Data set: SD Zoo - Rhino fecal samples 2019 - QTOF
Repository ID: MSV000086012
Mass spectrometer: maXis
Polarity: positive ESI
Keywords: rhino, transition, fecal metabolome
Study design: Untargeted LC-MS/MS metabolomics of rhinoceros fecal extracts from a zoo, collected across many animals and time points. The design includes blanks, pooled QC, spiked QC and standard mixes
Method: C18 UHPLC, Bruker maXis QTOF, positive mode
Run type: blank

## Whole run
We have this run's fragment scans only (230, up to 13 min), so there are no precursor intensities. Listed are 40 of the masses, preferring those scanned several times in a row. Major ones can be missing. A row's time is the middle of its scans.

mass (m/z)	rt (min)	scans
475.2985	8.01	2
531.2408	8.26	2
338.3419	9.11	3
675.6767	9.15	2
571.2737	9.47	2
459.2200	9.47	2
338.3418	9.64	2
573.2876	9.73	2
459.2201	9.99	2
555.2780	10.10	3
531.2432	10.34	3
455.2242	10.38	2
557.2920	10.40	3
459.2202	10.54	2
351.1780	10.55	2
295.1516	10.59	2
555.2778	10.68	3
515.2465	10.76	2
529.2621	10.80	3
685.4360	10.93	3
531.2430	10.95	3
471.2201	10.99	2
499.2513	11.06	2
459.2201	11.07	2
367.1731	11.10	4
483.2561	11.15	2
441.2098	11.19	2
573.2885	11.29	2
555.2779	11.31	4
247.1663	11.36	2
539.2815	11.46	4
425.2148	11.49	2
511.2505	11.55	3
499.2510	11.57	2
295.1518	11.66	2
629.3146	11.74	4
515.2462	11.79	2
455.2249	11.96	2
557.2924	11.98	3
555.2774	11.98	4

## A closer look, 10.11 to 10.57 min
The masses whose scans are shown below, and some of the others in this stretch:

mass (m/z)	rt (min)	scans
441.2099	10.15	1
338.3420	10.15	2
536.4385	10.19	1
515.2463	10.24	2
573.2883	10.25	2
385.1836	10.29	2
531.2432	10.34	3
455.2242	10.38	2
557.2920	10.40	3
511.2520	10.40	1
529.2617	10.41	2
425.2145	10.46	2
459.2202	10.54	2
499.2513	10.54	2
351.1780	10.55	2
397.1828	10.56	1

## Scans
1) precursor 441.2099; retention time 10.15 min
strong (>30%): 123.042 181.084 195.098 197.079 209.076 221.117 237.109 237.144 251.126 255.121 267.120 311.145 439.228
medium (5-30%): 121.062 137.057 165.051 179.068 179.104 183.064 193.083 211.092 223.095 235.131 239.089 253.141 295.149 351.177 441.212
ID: C20H34NaO9+; most likely C20H34O9 as [M+Na]+. No structure assigned. This scan alone may not settle the call.
Annotated peaks:
- 441.212 precursor
- 351.177 C17H28NaO6+ (C3H6O3 lost)
- 311.145 C14H24NaO6+
- 221.117 C13H17O3+

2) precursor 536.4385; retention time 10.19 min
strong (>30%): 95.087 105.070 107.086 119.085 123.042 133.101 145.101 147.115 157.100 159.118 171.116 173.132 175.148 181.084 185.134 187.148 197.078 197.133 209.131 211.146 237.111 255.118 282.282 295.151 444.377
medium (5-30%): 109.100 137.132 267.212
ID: Low-mass fragments fit 159.118 C12H15+, 137.132 C10H17+, 107.086 C8H11+, 105.070 C8H9+.

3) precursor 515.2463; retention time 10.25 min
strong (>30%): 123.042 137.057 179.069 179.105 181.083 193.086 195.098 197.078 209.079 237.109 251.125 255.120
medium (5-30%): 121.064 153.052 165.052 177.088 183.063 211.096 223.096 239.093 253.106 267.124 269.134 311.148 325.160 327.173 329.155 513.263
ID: Tentative composition C21H35N6O9+. This spectrum alone may not be enough to confirm it.

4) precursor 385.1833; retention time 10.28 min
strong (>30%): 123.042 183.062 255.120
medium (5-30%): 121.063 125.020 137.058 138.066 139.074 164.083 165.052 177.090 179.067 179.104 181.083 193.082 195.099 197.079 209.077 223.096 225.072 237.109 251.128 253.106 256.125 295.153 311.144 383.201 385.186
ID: Tentative composition C17H30NaO8+.
Annotated peaks:
- 385.186 precursor
- 253.106 C11H18NaO5+
- 225.072 C9H14NaO5+
- 139.074 C6H12NaO2+
- 125.020 C4H6NaO3+

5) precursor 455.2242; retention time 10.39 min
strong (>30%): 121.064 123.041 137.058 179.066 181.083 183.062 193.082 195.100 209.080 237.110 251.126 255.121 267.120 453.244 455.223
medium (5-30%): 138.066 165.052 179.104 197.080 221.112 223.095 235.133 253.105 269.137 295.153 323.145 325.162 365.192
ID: C21H36NaO9+; most likely C21H36O9 as [M+Na]+. No structure assigned. This scan alone may not settle the call.
Annotated peaks:
- 455.223 precursor
- 365.192 C18H30NaO6+ (C3H6O3 lost)
- 325.162 C15H26NaO6+
- 323.145 C15H24NaO6+
- 253.105 C11H18NaO5+

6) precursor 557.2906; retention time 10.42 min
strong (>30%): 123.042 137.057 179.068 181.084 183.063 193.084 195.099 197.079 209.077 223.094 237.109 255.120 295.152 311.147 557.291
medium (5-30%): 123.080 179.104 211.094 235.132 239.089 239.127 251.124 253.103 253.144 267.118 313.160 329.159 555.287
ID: Tentative formulas, best first: C26H46NaO11+ 0.08.

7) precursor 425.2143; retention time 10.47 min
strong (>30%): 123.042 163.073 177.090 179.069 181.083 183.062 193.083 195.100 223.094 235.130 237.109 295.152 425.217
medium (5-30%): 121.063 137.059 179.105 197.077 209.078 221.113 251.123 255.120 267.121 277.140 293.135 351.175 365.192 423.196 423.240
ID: C20H34NaO8+; most likely C20H34O8 as [M+Na]+. No structure assigned.
Annotated peaks:
- 425.217 precursor
- 365.192 C18H30NaO6+ (C2H4O2 lost)
- 293.135 C14H22NaO5+
- 277.140 C14H22NaO4+

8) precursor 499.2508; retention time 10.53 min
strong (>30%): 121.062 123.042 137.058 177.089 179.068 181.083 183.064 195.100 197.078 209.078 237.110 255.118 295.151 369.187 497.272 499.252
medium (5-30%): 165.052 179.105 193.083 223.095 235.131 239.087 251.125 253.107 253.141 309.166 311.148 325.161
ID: Tentative formulas, best first: C23H40NaO10+ 0.13.

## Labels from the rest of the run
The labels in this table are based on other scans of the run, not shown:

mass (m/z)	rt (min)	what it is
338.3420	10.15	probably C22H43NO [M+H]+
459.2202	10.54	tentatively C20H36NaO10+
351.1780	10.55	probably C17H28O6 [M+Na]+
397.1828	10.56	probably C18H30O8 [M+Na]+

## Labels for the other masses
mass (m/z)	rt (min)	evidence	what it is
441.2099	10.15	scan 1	probably C20H34O9 [M+Na]+
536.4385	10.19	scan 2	unassigned
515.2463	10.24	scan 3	tentatively C21H35N6O9+
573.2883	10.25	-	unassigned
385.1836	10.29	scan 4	tentatively C17H30NaO8+
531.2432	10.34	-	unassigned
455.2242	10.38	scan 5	probably C21H36O9 [M+Na]+
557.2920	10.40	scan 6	unassigned
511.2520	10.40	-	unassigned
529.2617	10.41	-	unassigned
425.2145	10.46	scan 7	probably C20H34O8 [M+Na]+
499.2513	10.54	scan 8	unassigned